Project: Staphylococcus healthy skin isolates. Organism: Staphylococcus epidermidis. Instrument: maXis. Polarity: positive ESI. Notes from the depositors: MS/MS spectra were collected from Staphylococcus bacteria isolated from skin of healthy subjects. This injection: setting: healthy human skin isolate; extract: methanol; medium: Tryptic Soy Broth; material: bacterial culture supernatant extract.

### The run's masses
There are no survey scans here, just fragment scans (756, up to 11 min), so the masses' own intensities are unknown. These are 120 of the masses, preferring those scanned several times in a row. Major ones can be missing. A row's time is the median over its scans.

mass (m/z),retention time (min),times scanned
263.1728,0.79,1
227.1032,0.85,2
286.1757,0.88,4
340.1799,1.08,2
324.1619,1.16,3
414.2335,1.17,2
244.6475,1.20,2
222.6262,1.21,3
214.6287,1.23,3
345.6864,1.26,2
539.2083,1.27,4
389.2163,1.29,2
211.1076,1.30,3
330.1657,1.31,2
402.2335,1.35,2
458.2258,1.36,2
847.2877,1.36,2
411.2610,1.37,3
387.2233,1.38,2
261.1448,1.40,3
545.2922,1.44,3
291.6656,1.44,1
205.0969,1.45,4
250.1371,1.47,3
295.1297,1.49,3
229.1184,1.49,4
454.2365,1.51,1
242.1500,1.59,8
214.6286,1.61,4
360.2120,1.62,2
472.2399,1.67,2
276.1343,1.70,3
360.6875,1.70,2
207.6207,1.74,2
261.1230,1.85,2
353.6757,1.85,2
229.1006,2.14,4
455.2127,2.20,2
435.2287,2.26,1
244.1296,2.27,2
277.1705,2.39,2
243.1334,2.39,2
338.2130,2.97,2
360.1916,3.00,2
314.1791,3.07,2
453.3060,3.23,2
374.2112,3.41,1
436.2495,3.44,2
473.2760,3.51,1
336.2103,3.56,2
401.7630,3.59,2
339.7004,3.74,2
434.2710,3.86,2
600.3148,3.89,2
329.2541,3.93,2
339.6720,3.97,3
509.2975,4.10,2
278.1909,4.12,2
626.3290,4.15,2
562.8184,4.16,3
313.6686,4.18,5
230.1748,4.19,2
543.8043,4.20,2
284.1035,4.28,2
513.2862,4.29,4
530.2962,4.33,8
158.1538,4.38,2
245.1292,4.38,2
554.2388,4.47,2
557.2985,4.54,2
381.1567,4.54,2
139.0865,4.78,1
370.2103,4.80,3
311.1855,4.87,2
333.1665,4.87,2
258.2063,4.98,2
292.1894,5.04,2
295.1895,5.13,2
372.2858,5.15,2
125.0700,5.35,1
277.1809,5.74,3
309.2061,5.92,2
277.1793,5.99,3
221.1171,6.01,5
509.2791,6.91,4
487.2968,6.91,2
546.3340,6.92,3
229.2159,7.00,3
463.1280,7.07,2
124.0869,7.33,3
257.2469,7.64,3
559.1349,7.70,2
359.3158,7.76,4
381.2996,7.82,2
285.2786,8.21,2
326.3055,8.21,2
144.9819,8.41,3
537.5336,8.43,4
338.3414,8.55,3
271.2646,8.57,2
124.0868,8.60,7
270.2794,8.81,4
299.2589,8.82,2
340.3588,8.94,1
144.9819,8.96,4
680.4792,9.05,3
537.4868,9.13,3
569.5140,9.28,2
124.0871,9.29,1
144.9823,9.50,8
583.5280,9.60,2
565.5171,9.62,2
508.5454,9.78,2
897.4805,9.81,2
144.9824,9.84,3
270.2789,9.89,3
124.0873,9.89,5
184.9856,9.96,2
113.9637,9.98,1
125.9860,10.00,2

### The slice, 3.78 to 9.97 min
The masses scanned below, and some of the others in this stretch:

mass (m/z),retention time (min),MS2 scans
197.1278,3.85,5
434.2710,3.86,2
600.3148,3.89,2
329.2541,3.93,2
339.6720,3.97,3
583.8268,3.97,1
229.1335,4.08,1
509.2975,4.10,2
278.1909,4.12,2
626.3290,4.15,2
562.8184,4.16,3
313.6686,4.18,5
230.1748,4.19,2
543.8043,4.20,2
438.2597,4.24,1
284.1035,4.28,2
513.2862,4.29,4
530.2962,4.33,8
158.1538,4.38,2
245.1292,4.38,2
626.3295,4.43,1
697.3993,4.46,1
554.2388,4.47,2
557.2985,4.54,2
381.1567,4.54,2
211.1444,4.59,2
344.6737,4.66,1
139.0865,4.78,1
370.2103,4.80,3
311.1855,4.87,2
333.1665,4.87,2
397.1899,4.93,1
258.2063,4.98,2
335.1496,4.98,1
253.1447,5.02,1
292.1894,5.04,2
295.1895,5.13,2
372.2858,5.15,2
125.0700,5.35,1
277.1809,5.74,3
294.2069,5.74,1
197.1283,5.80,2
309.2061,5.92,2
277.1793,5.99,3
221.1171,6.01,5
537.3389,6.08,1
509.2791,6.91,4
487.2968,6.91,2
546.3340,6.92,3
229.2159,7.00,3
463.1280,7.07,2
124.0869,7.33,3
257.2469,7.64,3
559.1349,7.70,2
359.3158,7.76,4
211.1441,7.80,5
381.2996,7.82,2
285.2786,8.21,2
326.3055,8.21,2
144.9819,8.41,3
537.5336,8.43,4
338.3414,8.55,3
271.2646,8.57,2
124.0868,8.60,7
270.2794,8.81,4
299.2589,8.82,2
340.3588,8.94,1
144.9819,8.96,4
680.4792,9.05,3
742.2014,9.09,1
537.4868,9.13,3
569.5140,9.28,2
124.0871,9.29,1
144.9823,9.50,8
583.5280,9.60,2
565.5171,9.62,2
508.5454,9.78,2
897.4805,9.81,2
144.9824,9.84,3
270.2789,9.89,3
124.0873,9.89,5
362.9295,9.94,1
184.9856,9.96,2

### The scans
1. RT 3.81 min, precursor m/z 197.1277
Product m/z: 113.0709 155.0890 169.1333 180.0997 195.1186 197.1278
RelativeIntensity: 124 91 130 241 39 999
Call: Composition C10H17N2O2+; not identified further.
Peak formulas, by exact mass:
197.1278 precursor
180.0997 C10H14NO2+ (NH3 lost)
169.1333 C9H17N2O+ (CO lost)
113.0709 C5H9N2O+ (C5H8O lost)

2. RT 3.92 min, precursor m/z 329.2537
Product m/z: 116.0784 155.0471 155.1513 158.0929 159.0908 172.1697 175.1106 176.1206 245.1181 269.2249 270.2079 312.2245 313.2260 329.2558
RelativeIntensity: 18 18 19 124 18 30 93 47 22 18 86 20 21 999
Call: Ion C16H33N4O3+, likely [M+H]+ of C16H32N4O3; structure open.
Structure candidates for C16H32N4O3 [M+H]+, most likely first:
C10:0 N-Acyl Arginine, CCCCCCCCCC(=O)NC(CCCNC(=N)N)C(=O)O (in silico), p=11%
not listed, p=89%
Peak formulas, by exact mass:
329.2558 precursor
313.2260 C15H29N4O3+ (CH4 lost)
312.2245 C16H30N3O3+ (NH3 lost)
270.2079 C15H28NO3+ (CH5N3 lost)
269.2249 C15H29N2O2+ (CH4N2O lost)
175.1106 C12H15O+
172.1697 C10H22NO+ (C6H11N3O2 lost)
159.0908 C10H11N2+
158.0929 C6H12N3O2+ (C10H21NO lost)

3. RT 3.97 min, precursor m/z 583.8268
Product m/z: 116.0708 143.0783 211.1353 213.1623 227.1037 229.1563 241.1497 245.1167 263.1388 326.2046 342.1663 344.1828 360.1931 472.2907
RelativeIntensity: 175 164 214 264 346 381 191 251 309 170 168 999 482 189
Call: By mass alone: 116.0708 C5H10NO2+. No confident formula. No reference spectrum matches.

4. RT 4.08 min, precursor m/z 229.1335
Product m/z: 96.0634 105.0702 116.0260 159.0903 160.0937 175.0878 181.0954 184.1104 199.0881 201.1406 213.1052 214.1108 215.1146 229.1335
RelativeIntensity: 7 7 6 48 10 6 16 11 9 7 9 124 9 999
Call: Ion C14H17N2O+, likely [M+H]+ of C14H16N2O; structure open.
Structure candidates for C14H16N2O [M+H]+, most likely first:
7-methoxy-1,2,3,4-tetrahydroacridin-9-amine, COc1ccc2nc3c(c(N)c2c1)CCCC3, p=18%
not listed, p=82%
Peak formulas, by exact mass:
229.1335 precursor
201.1406 C13H17N2+ (CO lost)
199.0881 C12H11N2O+ (C2H6 lost)
184.1104 C13H14N+ (CH3NO lost)
175.0878 C10H11N2O+ (C4H6 lost)
159.0903 C10H11N2+ (C4H6O lost)
105.0702 C8H9+ (C6H8N2O lost)

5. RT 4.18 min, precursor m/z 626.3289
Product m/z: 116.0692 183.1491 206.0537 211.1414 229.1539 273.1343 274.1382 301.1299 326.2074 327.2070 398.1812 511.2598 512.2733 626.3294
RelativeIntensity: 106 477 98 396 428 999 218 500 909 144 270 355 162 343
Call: Ion C31H44N7O7+, likely [M+H]+ of C31H43N7O7; structure open.
Peak formulas, by exact mass:
626.3294 precursor
229.1539 C11H21N2O3+
183.1491 C10H19N2O+

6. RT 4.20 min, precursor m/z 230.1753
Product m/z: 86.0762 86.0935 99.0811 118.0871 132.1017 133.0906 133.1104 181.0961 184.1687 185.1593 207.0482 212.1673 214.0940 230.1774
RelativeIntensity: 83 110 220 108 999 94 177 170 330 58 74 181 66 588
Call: Ion C12H24NO3+, likely [M+H]+ of C12H23NO3; structure open.
Peak formulas, by exact mass:
230.1774 precursor
184.1687 C11H22NO+ (CH2O2 lost)
132.1017 C6H14NO2+ (C6H10O lost)
118.0871 C5H12NO2+ (C7H12O lost)
99.0811 C6H11O+ (C6H13NO2 lost)

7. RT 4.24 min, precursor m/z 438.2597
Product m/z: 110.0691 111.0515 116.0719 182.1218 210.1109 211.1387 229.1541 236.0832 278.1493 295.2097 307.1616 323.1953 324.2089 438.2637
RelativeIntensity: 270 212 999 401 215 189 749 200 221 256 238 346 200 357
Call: By mass alone: 116.0719 C5H10NO2+. No confident formula. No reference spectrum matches.

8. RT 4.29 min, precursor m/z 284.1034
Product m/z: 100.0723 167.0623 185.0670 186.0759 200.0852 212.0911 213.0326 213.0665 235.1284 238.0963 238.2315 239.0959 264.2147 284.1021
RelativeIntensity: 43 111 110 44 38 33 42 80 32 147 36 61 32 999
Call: Best ion formula, uncertain: C15H14N3O3+. This scan alone may not settle the call.

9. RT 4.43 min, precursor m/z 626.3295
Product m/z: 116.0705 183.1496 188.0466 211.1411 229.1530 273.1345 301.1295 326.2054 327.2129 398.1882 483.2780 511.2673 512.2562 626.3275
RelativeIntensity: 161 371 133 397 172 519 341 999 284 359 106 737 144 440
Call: Ion C31H44N7O7+, likely [M+H]+ of C31H43N7O7; structure open.
Peak formulas, by exact mass:
626.3275 precursor
512.2562 C25H34N7O5+ (C6H10O2 lost)
229.1530 C11H21N2O3+
211.1411 C6H19N4O4+
183.1496 C10H19N2O+
116.0705 C5H10NO2+

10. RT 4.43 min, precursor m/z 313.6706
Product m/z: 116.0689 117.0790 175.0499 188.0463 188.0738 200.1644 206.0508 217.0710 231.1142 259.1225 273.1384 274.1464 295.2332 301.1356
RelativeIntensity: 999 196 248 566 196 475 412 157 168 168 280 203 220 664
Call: No confident formula. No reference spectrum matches.

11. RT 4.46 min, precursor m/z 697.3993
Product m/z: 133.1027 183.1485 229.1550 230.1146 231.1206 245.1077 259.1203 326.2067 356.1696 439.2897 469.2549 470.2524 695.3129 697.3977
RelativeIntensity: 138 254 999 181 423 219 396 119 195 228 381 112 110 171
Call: No confident formula. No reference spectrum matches.

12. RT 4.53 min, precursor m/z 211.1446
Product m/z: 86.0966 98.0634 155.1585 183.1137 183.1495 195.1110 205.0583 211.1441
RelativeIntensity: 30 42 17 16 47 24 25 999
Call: Best ion formula, uncertain: C11H19N2O2+.
Structure candidates for C11H18N2O2 [M+H]+, most likely first:
Cyclo(proline-leucine), CC(C)CC1NC(=O)C2CCCN2C1=O, p=8%
CCCCC1NC(=O)C2CCCN2C1=O, p=3%
not listed, p=89%
Peak formulas, by exact mass:
211.1441 precursor
195.1110 C10H15N2O2+ (CH4 lost)
183.1495 C10H19N2O+ (CO lost)
183.1137 C9H15N2O2+ (C2H4 lost)
86.0966 C5H12N+ (C6H7NO2 lost)

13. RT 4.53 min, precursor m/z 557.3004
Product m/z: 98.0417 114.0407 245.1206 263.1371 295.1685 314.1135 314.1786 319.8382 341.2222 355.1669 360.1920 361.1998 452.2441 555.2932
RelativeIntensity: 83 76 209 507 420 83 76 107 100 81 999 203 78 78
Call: Best ion formula, uncertain: C29H41N4O7+. This scan alone may not settle the call.
Peak formulas, by exact mass:
452.2441 C27H34NO5+ (C2H7N3O2 lost)
355.1669 C20H23N2O4+
314.1135 C16H16N3O4+
295.1685 C20H23O2+

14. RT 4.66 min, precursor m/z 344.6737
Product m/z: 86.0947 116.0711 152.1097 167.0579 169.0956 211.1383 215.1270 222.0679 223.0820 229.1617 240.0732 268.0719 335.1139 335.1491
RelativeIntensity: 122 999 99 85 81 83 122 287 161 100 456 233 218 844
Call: By mass alone: 116.0711 C5H10NO2+, 86.0947 C5H12N+. No confident formula. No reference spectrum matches.

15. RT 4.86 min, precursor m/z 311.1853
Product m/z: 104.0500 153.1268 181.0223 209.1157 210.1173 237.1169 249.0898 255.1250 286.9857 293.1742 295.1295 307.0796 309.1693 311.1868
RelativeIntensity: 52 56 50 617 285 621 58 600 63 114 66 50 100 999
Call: Best ion formula, uncertain: C17H27O5+. This scan alone may not settle the call.
Peak formulas, by exact mass:
311.1868 precursor
293.1742 C17H25O4+ (H2O lost)
255.1250 C13H19O5+ (C4H8 lost)
209.1157 C12H17O3+ (C5H10O2 lost)
153.1268 C10H17O+ (C7H10O4 lost)

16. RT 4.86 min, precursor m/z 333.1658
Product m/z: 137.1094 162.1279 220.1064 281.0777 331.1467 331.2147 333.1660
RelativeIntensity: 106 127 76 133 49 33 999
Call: Best ion formula, uncertain: C17H26NaO5+. Another ion of the same compound would help confirm this.

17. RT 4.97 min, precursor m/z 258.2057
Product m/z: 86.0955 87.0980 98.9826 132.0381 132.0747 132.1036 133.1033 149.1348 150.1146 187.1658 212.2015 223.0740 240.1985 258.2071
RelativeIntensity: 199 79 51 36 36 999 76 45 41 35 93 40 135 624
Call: Composition C14H28NO3+; not identified further. This scan alone may not settle the call. Some main peaks are unassigned, so the spectrum may be mixed.

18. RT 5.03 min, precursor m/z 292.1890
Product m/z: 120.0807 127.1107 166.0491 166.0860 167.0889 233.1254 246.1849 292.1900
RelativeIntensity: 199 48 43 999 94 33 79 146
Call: Tentatively Phe-C8:0, CCCCCCCC(=O)NC(Cc1ccccc1)C(=O)O (C17H25NO3, [M+H]+). Likely class: Carboxylic acids and derivatives.
Structure candidates for C17H25NO3 [M+H]+, most likely first:
Phe-C8:0, CCCCCCCC(=O)NC(Cc1ccccc1)C(=O)O, p=54%
not listed, p=46%
Peak formulas, by exact mass:
292.1900 precursor
246.1849 C16H24NO+ (CH2O2 lost)
166.0860 C9H12NO2+ (C8H14O lost)
166.0491 C8H8NO3+ (C9H18 lost)
127.1107 C8H15O+ (C9H11NO2 lost)
120.0807 C8H10N+ (C9H16O3 lost)

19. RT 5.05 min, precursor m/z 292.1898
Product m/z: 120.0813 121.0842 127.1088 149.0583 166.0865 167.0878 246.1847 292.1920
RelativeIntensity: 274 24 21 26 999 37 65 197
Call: Formula C17H25NO3, ion [M+H]+. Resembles Phe-C8:0 (CCCCCCCC(=O)NC(Cc1ccccc1)C(=O)O) but not peak for peak; possibly an isomer.
Peak formulas, by exact mass:
292.1920 precursor
246.1847 C16H24NO+ (CH2O2 lost)
166.0865 C9H12NO2+ (C8H14O lost)
149.0583 C9H9O2+ (C8H17NO lost)
120.0813 C8H10N+ (C9H16O3 lost)

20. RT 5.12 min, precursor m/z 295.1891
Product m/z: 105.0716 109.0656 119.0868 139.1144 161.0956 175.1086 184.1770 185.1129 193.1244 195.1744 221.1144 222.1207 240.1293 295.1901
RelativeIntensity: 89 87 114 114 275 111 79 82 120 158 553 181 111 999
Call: Ion C17H27O4+, likely [M+H]+ of C17H26O4; structure open.
Peak formulas, by exact mass:
295.1901 precursor
221.1144 C13H17O3+ (C4H10O lost)
195.1744 C13H23O+ (C4H4O3 lost)
161.0956 C11H13O+ (C6H14O3 lost)
119.0868 C9H11+ (C8H16O4 lost)
109.0656 C7H9O+ (C10H18O3 lost)
105.0716 C8H9+ (C9H18O4 lost)

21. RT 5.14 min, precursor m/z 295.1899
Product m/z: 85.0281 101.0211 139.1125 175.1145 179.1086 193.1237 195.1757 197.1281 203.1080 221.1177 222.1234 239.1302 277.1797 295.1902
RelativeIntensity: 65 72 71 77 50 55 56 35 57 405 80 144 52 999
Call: Ion C17H27O4+, likely [M+H]+ of C17H26O4; structure open.
Peak formulas, by exact mass:
295.1902 precursor
277.1797 C17H25O3+ (H2O lost)
239.1302 C13H19O4+ (C4H8 lost)
221.1177 C13H17O3+ (C4H10O lost)
195.1757 C13H23O+ (C4H4O3 lost)
193.1237 C12H17O2+ (C5H10O2 lost)
139.1125 C9H15O+ (C8H12O3 lost)
85.0281 C4H5O2+

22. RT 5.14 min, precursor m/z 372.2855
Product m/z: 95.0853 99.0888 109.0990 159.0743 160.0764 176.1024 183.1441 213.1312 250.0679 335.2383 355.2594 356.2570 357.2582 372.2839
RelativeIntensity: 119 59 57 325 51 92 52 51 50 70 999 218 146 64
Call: Ion C19H38N3O4+, likely [M+H]+ of C19H37N3O4; structure open.
Peak formulas, by exact mass:
372.2839 precursor
356.2570 C18H34N3O4+ (CH4 lost)
355.2594 C19H35N2O4+ (NH3 lost)
176.1024 C6H14N3O3+ (C13H24O lost)
159.0743 C6H11N2O3+
95.0853 C7H11+

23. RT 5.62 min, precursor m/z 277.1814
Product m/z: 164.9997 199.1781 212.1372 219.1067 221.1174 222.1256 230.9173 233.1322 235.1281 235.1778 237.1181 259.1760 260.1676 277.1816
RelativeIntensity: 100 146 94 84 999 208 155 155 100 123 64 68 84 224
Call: Best ion formula, uncertain: C17H25O3+. This scan alone may not settle the call.
Peak formulas, by exact mass:
277.1816 precursor
221.1174 C13H17O3+ (C4H8 lost)

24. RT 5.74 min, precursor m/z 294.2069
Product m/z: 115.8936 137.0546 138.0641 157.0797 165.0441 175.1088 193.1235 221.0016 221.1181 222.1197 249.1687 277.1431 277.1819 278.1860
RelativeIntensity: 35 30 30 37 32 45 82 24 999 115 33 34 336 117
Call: Composition C17H28NO3+; not identified further.
Peak formulas, by exact mass:
277.1819 C17H25O3+ (NH3 lost)
221.1181 C13H17O3+ (C4H11N lost)
193.1235 C12H17O2+ (C5H11NO lost)

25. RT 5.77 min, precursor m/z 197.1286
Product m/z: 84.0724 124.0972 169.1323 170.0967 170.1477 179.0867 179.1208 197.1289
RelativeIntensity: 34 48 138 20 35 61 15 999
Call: Best ion formula, uncertain: C10H17N2O2+. This scan alone may not settle the call.

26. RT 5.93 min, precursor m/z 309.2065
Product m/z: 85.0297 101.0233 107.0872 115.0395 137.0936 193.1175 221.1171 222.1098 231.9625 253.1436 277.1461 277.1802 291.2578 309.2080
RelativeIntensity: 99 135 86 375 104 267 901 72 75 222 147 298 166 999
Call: Best ion formula, uncertain: C18H29O4+. This scan alone may not settle the call.
Peak formulas, by exact mass:
309.2080 precursor
277.1802 C17H25O3+ (CH4O lost)
253.1436 C14H21O4+ (C4H8 lost)
221.1171 C13H17O3+ (C5H12O lost)
115.0395 C5H7O3+ (C13H22O lost)
107.0872 C8H11+
101.0233 C4H5O3+
85.0297 C4H5O2+

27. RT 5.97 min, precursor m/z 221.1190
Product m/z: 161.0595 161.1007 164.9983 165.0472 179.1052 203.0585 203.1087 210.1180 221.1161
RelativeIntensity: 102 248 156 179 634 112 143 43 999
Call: Best ion formula, uncertain: C13H17O3+. This scan alone may not settle the call.
Structure candidates for C13H16O3 [M+H]+, most likely first:
Wilforonide, CC12CCC3=C(COC3=O)C1CCC(=O)C2, p=8%
2-acetyl-3,6,6-trimethyl-5,7-dihydro-1-benzofuran-4-one, CC(=O)c1oc2c(c1C)C(=O)CC(C)(C)C2, p=3%
not listed, p=89%
Peak formulas, by exact mass:
221.1161 precursor
203.1087 C13H15O2+ (H2O lost)
179.1052 C11H15O2+ (C2H2O lost)
161.0595 C10H9O2+ (C3H8O lost)

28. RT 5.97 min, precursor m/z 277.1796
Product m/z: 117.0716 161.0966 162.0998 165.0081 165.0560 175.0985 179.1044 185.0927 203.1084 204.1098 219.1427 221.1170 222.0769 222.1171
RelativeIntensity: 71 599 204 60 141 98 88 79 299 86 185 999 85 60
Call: Composition C17H25O3+; not identified further.
Peak formulas, by exact mass:
221.1170 C13H17O3+ (C4H8 lost)
203.1084 C13H15O2+ (C4H10O lost)
179.1044 C11H15O2+ (C6H10O lost)
165.0560 C9H9O3+ (C8H16 lost)
161.0966 C11H13O+ (C6H12O2 lost)
117.0716 C9H9+ (C8H16O3 lost)

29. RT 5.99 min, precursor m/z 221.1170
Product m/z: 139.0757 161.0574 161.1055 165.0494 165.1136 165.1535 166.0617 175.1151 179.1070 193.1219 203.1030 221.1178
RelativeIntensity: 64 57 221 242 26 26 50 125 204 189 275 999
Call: Best ion formula, uncertain: C13H17O3+.

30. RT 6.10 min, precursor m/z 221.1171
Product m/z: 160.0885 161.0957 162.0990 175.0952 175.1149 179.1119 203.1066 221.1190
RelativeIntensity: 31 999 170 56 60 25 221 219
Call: Composition C13H17O3+; not identified further.
Peak formulas, by exact mass:
221.1190 precursor
203.1066 C13H15O2+ (H2O lost)
161.0957 C11H13O+ (C2H4O2 lost)

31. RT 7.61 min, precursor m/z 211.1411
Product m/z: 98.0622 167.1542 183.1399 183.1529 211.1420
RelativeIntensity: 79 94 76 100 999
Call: Composition C11H19N2O2+; not identified further. This scan alone may not settle the call.

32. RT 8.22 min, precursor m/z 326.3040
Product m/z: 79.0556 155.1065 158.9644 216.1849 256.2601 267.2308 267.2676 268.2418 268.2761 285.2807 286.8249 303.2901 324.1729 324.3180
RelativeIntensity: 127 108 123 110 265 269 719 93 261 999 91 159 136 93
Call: Composition C20H40NO2+; not identified further.
Peak formulas, by exact mass:
285.2807 C18H37O2+ (C2H3N lost)
267.2676 C18H35O+ (C2H5NO lost)
267.2308 C17H31O2+ (C3H9N lost)
256.2601 C16H34NO+ (C4H6O lost)
155.1065 C9H15O2+ (C11H25N lost)
79.0556 C6H7+

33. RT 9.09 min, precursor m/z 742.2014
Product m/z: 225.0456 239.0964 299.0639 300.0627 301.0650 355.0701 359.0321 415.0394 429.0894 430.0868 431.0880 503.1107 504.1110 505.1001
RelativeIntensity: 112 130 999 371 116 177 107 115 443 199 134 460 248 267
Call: Likely siloxane background ion.

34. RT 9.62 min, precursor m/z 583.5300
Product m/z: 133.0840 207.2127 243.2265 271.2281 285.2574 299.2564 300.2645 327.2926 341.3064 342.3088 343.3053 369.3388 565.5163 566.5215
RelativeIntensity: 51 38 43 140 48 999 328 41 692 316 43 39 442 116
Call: Best ion formula, uncertain: C36H71O5+.
Peak formulas, by exact mass:
565.5163 C36H69O4+ (H2O lost)
341.3064 C21H41O3+
327.2926 C20H39O3+
299.2564 C18H35O3+
285.2574 C21H33+
271.2281 C16H31O3+

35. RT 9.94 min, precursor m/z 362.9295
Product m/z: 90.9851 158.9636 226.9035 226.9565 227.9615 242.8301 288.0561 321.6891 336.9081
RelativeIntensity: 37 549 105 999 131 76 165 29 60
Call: Likely salt cluster ion.

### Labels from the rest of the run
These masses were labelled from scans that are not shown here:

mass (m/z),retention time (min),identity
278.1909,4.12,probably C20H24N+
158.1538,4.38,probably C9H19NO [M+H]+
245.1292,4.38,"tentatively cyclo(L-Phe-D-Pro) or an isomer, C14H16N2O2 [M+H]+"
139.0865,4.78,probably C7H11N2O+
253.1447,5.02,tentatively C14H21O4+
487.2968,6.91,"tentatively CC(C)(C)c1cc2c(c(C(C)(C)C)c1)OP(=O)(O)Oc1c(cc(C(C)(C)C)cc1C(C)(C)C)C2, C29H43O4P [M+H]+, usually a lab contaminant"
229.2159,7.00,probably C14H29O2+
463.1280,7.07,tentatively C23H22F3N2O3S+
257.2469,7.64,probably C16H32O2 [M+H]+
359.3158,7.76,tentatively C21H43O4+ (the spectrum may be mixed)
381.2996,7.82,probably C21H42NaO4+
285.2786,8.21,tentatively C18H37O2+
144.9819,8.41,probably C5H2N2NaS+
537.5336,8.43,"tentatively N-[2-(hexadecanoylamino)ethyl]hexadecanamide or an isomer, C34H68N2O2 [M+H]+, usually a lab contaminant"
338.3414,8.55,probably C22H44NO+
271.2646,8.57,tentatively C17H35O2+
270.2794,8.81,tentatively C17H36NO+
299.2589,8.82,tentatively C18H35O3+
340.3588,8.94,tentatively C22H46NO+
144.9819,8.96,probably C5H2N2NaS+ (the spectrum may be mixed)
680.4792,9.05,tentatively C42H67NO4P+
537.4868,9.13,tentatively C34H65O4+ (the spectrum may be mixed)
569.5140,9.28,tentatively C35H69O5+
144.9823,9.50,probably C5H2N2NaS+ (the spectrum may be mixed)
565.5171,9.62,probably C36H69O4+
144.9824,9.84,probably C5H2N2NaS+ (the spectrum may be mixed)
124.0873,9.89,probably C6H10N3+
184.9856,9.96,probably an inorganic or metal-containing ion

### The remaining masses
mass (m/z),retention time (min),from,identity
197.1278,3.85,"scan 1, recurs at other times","C10H17N2O2+ (perhaps background, or a peak's tail)"
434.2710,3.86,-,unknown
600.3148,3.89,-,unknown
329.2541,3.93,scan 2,probably C16H32N4O3 [M+H]+
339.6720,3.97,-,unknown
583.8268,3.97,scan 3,unknown
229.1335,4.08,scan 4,probably C14H16N2O [M+H]+
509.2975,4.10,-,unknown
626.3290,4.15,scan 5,probably C31H43N7O7 [M+H]+
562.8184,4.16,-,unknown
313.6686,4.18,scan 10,unknown
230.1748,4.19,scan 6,probably C12H23NO3 [M+H]+
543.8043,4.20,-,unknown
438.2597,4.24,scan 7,unknown
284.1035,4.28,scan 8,tentatively C15H14N3O3+
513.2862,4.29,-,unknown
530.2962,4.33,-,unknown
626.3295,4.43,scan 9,probably C31H43N7O7 [M+H]+
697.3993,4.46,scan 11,unknown
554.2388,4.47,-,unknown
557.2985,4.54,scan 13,tentatively C29H41N4O7+
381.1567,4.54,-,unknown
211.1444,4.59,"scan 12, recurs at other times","tentatively C11H19N2O2+ (perhaps background, or a peak's tail)"
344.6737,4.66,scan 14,unknown
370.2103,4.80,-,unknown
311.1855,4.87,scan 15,tentatively C17H27O5+
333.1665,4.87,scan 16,tentatively C17H26NaO5+
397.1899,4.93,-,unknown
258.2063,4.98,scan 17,probably C14H28NO3+ (the spectrum may be mixed)
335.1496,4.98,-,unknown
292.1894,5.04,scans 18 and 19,"tentatively Phe-C8:0, C17H25NO3 [M+H]+"
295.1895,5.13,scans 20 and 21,probably C17H26O4 [M+H]+
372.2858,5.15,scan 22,probably C19H37N3O4 [M+H]+
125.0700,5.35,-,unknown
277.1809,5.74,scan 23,tentatively C17H25O3+
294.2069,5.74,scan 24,C17H28NO3+
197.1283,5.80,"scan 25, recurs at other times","tentatively C10H17N2O2+ (perhaps background, or a peak's tail)"
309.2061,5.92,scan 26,tentatively C18H29O4+
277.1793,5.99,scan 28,C17H25O3+
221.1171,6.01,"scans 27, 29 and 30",tentatively C13H17O3+
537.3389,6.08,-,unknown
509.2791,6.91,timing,"probably [M+Na]+ of the molecule that gives 487.2968 (C29H43O4P), usually a lab contaminant"
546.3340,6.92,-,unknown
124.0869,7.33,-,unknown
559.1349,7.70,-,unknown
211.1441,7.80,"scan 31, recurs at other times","probably C11H19N2O2+ (perhaps background, or a peak's tail)"
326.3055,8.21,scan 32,C20H40NO2+
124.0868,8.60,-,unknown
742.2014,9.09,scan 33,probably a siloxane background ion
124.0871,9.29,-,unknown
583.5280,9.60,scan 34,tentatively C36H71O5+
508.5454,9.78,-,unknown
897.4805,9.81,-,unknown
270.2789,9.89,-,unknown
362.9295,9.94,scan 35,probably a salt cluster ion

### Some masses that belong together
- At 6.91 min, 2 masses probably come from one molecule, tentatively CC(C)(C)c1cc2c(c(C(C)(C)C)c1)OP(=O)(O)Oc1c(cc(C(C)(C)C)cc1C(C)(C)C)C2 (C29H43O4P), usually a lab contaminant: 487.2968 [M+H]+ and 509.2791 [M+Na]+.